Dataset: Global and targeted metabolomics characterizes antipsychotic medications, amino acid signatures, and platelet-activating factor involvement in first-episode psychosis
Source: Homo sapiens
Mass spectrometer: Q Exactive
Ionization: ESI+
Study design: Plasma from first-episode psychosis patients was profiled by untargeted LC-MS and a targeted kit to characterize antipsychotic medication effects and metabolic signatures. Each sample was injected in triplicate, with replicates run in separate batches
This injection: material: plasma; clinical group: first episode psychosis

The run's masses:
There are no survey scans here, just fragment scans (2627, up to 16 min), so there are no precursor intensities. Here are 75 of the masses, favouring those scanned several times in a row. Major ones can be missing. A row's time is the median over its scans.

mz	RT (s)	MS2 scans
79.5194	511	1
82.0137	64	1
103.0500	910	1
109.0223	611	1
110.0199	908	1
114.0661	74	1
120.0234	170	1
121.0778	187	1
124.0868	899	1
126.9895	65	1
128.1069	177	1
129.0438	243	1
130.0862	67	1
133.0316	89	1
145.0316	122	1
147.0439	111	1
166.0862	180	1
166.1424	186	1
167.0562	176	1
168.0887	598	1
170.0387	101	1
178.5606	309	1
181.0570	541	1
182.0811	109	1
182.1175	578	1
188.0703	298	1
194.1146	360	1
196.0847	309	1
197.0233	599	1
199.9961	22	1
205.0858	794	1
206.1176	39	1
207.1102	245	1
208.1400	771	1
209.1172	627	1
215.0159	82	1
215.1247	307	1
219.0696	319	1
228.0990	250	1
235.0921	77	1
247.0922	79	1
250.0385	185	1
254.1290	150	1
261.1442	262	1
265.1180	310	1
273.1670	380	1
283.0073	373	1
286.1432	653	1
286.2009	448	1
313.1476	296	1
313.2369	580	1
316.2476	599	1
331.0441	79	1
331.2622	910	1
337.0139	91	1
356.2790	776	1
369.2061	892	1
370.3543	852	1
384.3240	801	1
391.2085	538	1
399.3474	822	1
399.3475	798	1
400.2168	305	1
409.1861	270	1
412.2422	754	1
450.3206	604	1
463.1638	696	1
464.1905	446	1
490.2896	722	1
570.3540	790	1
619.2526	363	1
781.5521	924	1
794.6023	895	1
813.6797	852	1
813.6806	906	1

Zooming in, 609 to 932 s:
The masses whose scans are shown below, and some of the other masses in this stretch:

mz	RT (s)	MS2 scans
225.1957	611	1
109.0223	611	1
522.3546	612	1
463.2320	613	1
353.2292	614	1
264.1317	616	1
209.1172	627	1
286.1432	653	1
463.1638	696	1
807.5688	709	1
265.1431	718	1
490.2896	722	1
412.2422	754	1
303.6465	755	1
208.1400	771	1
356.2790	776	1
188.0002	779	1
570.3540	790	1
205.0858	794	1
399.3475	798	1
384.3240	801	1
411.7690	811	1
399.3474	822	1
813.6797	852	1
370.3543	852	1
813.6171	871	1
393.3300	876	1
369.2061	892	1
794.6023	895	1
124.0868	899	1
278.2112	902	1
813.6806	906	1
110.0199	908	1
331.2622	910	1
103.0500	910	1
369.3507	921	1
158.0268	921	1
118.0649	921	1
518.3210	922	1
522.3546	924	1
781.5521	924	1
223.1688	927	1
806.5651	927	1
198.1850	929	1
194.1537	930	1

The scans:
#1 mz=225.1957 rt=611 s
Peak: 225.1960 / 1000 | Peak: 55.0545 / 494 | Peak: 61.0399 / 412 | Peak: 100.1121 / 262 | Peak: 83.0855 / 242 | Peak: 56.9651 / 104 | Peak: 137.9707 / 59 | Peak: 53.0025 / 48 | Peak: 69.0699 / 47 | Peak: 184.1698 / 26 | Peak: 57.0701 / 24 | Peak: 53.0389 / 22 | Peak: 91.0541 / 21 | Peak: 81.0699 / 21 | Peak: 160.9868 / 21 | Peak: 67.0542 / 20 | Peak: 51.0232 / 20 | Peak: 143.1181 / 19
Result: Formula C13H24N2O, ion [M+H]+. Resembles Dicyclohexylurea (O=C(NC1CCCCC1)NC1CCCCC1) but not peak for peak; possibly an isomer. Compound class: Organic acids and derivatives > Organic carbonic acids and derivatives.
Fragment ions: 55.0545: C4H7+; 83.0855: C6H11+; 100.1121: C6H14N+; 143.1181: C7H15N2O+ (C6H10 lost); 225.1960: precursor

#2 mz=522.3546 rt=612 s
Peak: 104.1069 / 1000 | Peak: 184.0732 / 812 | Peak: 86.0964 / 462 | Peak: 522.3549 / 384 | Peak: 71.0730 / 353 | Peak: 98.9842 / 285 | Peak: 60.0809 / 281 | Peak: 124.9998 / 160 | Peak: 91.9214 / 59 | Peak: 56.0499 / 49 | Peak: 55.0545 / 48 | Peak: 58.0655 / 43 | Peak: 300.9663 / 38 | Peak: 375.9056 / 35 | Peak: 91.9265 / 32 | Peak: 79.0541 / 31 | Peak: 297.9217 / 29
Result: Fragments are those of a lysophosphatidylcholine. Mass fits LPC 18:1, C26H52NO7P, as [M+H]+.
Fragment ions: 55.0545: C4H7+; 56.0499: C3H6N+; 58.0655: C3H8N+; 60.0809: C3H10N+; 86.0964: C5H12N+; 98.9842: H4O4P+; 104.1069: C5H14NO+; 124.9998: C2H6O4P+; 184.0732: C5H15NO4P+; 522.3549: precursor

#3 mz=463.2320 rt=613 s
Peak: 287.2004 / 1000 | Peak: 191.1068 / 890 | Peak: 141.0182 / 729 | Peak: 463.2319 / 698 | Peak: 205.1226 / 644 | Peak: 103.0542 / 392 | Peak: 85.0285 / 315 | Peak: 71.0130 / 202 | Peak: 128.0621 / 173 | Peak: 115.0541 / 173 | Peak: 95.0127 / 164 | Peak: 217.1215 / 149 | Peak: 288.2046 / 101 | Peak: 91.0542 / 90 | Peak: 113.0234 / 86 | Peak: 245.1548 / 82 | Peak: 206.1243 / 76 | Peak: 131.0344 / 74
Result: Ion formula C25H35O8+; adduct and structure open.
Fragment ions: 71.0130: C3H3O2+; 85.0285: C4H5O2+; 91.0542: C7H7+; 95.0127: C5H3O2+; 103.0542: C8H7+; 113.0234: C5H5O3+; 115.0541: C9H7+; 128.0621: C10H8+•; 131.0344: C5H7O4+; 141.0182: C6H5O4+; 191.1068: C12H15O2+; 205.1226: C13H17O2+; 217.1215: C14H17O2+; 287.2004: C19H27O2+; 463.2319: precursor

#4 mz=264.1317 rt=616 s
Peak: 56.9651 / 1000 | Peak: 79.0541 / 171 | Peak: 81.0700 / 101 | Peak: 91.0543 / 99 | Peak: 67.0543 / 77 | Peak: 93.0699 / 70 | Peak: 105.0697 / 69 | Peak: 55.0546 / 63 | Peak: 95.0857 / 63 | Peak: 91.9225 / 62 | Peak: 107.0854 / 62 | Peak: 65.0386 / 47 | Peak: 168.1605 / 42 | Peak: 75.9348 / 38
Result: Fragments with one fitting formula: 107.0854 C8H11+, 105.0697 C8H9+, 95.0857 C7H11+, 93.0699 C7H9+, 91.0543 C7H7+, 81.0700 C6H9+, 79.0541 C6H7+, 67.0543 C5H7+, 55.0546 C4H7+. Formula: undetermined. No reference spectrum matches.

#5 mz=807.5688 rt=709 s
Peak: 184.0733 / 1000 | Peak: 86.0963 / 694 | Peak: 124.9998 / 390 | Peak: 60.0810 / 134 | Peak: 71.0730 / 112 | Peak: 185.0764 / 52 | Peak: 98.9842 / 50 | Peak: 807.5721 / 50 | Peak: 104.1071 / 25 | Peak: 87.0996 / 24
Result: Probably PC 38:6, C46H80NO8P, as [M+H]+. The selected precursor is its M+1 isotope peak.

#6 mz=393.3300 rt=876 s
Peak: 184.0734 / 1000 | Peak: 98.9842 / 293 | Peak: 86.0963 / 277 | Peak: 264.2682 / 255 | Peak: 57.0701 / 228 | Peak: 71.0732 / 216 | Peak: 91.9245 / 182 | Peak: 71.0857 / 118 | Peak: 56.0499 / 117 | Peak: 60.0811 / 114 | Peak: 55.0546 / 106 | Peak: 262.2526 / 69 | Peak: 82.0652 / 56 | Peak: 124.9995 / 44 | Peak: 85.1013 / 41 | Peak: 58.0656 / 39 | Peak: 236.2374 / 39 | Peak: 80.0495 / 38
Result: Fragments with one fitting formula: 86.0963 C5H12N+, 82.0652 C5H8N+, 71.0857 C5H11+, 60.0811 C3H10N+, 57.0701 C4H9+, 56.0499 C3H6N+, 55.0546 C4H7+. Formula: undetermined. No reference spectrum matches.

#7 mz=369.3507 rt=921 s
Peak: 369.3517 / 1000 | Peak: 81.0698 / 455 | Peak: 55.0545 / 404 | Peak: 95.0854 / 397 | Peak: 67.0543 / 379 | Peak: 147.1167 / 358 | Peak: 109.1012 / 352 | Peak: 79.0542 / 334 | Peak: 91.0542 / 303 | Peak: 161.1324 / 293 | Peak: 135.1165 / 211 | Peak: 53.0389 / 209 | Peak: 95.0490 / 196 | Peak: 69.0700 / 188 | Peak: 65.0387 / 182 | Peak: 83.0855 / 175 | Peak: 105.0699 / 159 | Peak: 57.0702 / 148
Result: Ion formula C27H45+; adduct and structure open. Likely class: Steroids and steroid derivatives.
Fragment ions: 53.0389: C4H5+; 55.0545: C4H7+; 57.0702: C4H9+; 65.0387: C5H5+; 67.0543: C5H7+; 69.0700: C5H9+; 79.0542: C6H7+; 81.0698: C6H9+; 83.0855: C6H11+; 91.0542: C7H7+; 95.0854: C7H11+; 105.0699: C8H9+; 109.1012: C8H13+; 135.1165: C10H15+; 147.1167: C11H15+; 161.1324: C12H17+; 369.3517: precursor

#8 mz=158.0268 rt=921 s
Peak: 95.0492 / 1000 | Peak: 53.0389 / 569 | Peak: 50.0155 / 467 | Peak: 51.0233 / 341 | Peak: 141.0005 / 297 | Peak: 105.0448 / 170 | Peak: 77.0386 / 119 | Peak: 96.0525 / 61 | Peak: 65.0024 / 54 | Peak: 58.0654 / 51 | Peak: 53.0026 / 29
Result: Formula C6H7NO2S, ion [M+H]+. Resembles Benzenesulfonamide (NS(=O)(=O)c1ccccc1) but not peak for peak; possibly an isomer.
Fragment ions: 50.0155: C4H2+•; 51.0233: C4H3+; 53.0389: C4H5+; 65.0024: C4HO+ (C2H7NOS lost); 77.0386: C6H5+ (H3NO2S lost); 95.0492: C6H7O+ (HNOS lost)

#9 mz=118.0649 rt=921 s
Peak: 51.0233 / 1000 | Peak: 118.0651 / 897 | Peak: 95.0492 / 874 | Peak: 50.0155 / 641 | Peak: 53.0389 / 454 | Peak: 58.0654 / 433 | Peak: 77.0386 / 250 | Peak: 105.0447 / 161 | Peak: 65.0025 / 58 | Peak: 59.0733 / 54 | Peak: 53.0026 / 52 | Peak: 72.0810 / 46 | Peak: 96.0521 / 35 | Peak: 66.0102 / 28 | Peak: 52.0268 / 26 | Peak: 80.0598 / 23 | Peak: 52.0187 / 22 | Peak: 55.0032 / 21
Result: Ion formula C8H8N+; adduct and structure open.
Fragment ions: 50.0155: C4H2+•; 51.0233: C4H3+ (C4H5N lost); 53.0389: C4H5+ (C4H3N lost); 77.0386: C6H5+ (C2H3N lost); 118.0651: precursor

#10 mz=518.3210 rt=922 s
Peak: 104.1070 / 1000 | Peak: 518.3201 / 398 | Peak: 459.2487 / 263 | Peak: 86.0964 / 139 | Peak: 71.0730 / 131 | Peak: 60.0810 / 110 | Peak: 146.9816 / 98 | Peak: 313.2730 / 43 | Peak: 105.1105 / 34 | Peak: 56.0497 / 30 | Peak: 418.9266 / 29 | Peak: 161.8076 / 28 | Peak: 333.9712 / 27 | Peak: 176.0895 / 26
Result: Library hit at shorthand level: LPC 16:0 | C24H50NO7P | [M+Na]+. Compound class: lysophosphatidylcholine.
Fragment ions: 60.0810: C3H10N+; 86.0964: C5H12N+; 104.1070: C5H14NO+; 146.9816: C2H5NaO4P+; 313.2730: C19H37O3+; 459.2487: C21H41NaO7P+ (C3H9N lost); 518.3201: precursor

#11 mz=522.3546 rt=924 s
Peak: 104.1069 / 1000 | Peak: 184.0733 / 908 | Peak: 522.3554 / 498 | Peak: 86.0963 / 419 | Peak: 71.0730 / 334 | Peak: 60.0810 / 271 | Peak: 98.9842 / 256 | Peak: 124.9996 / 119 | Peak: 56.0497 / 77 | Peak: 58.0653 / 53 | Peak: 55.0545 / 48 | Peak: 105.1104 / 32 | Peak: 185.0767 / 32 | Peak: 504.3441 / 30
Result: lysophosphatidylcholine; LPC 18:1; C26H52NO7P; [M+H]+.
Fragment ions: 55.0545: C4H7+; 56.0497: C3H6N+; 58.0653: C3H8N+; 60.0810: C3H10N+; 86.0963: C5H12N+; 98.9842: H4O4P+; 104.1069: C5H14NO+; 124.9996: C2H6O4P+; 184.0733: C5H15NO4P+; 522.3554: precursor

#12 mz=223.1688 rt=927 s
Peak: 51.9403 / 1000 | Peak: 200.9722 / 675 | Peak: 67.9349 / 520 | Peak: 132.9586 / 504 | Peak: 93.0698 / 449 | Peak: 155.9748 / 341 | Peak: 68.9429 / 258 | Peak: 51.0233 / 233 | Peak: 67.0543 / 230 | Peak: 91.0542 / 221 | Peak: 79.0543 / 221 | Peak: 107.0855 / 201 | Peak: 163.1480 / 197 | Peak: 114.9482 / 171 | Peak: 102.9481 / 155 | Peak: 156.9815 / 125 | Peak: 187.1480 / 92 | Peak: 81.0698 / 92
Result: C14H23O2+; most likely C14H22O2 as [M+H]+. No structure assigned. Some main peaks are unassigned, so the spectrum may be mixed.

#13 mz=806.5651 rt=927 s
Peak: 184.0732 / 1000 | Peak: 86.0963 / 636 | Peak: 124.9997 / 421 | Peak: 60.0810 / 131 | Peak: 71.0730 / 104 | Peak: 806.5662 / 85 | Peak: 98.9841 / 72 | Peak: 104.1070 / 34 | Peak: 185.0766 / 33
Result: Lipid: PC 38:6 (C46H80NO8P, [M+H]+). Only the total of carbons and double bonds is known.
Fragment ions: 60.0810: C3H10N+; 86.0963: C5H12N+; 98.9841: H4O4P+; 124.9997: C2H6O4P+; 184.0732: C5H15NO4P+; 806.5662: precursor

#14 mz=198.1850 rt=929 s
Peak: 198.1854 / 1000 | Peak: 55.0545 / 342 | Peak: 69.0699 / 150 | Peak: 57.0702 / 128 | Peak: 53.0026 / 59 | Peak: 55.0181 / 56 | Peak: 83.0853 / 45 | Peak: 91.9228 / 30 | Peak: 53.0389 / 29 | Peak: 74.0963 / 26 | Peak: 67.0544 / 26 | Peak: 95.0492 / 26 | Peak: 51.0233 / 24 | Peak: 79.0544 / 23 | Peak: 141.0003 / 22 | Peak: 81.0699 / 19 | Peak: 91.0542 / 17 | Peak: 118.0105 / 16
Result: Ion formula C12H24NO+; adduct and structure open.
Fragment ions: 51.0233: C4H3+; 53.0026: C3HO+; 53.0389: C4H5+; 55.0181: C3H3O+; 55.0545: C4H7+; 57.0702: C4H9+; 67.0544: C5H7+; 69.0699: C5H9+; 74.0963: C4H12N+; 79.0544: C6H7+; 81.0699: C6H9+; 83.0853: C6H11+; 91.0542: C7H7+; 95.0492: C6H7O+; 198.1854: precursor

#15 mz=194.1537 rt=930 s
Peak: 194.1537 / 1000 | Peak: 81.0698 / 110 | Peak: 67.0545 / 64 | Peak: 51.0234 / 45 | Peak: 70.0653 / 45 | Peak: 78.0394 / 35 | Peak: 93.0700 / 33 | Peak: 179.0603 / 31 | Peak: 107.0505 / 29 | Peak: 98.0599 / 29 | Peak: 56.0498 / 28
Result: Ion formula C12H20NO+; adduct and structure open.
Ranked candidates for C12H19NO [M+H]+: 1-azatricyclo[7.3.1.05,13]tridecan-2-one, O=C1CCC2CCCC3CCCN1C32 0.08; O=C1CCCC2CC3CCCCC3N12 (in silico) 0.06; 1-azatricyclo[6.4.1.04,13]tridecan-12-one, O=C1CCCC2CCCC3CCN1C23 0.05; something else 0.81
Fragment ions: 51.0234: C4H3+; 56.0498: C3H6N+; 67.0545: C5H7+; 70.0653: C4H8N+; 81.0698: C6H9+; 93.0700: C7H9+; 98.0599: C5H8NO+ (C7H12 lost); 194.1537: precursor

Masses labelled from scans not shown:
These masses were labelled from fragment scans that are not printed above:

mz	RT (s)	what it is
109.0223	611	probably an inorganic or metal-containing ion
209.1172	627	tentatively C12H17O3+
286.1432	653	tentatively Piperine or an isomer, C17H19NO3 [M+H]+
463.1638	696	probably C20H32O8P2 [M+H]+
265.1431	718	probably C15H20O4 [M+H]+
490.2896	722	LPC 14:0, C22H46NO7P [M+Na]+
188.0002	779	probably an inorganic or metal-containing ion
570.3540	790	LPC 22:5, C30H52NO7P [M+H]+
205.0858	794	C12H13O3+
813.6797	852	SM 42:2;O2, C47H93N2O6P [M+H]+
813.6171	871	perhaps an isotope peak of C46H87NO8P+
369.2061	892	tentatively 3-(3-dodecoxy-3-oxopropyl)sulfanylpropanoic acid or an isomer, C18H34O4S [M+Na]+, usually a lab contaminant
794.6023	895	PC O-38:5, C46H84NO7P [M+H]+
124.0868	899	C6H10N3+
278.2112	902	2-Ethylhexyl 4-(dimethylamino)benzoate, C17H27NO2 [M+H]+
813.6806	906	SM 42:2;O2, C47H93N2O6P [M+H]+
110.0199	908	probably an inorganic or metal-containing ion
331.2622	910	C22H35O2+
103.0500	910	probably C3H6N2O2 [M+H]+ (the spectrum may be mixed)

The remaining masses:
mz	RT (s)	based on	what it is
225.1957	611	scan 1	tentatively Dicyclohexylurea or an isomer, C13H24N2O [M+H]+, usually a lab contaminant
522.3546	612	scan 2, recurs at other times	LPC 18:1, C26H52NO7P [M+H]+ (perhaps background, or a peak's tail)
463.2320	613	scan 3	C25H35O8+
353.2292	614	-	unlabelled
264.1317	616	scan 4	unlabelled
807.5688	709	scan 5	perhaps an isotope peak of C46H81NO8P+
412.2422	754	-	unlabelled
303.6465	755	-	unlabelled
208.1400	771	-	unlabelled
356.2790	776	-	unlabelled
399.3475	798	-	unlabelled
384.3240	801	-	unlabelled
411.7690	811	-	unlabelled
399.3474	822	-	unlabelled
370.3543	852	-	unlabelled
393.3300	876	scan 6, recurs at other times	unlabelled (perhaps background, or a peak's tail)
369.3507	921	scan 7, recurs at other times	C27H45+ (perhaps background, or a peak's tail)
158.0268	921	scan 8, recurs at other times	tentatively Benzenesulfonamide or an isomer, C6H7NO2S [M+H]+ (perhaps background, or a peak's tail)
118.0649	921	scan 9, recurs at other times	C8H8N+ (perhaps background, or a peak's tail)
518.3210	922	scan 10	putatively LPC 16:0, C24H50NO7P [M+Na]+
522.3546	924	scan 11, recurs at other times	LPC 18:1, C26H52NO7P [M+H]+ (perhaps background, or a peak's tail)
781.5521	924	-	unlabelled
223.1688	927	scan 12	probably C14H22O2 [M+H]+ (the spectrum may be mixed)
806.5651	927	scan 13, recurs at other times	PC 38:6, C46H80NO8P [M+H]+ (perhaps background, or a peak's tail)
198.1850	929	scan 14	C12H24NO+
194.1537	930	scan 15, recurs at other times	C12H20NO+ (perhaps background, or a peak's tail)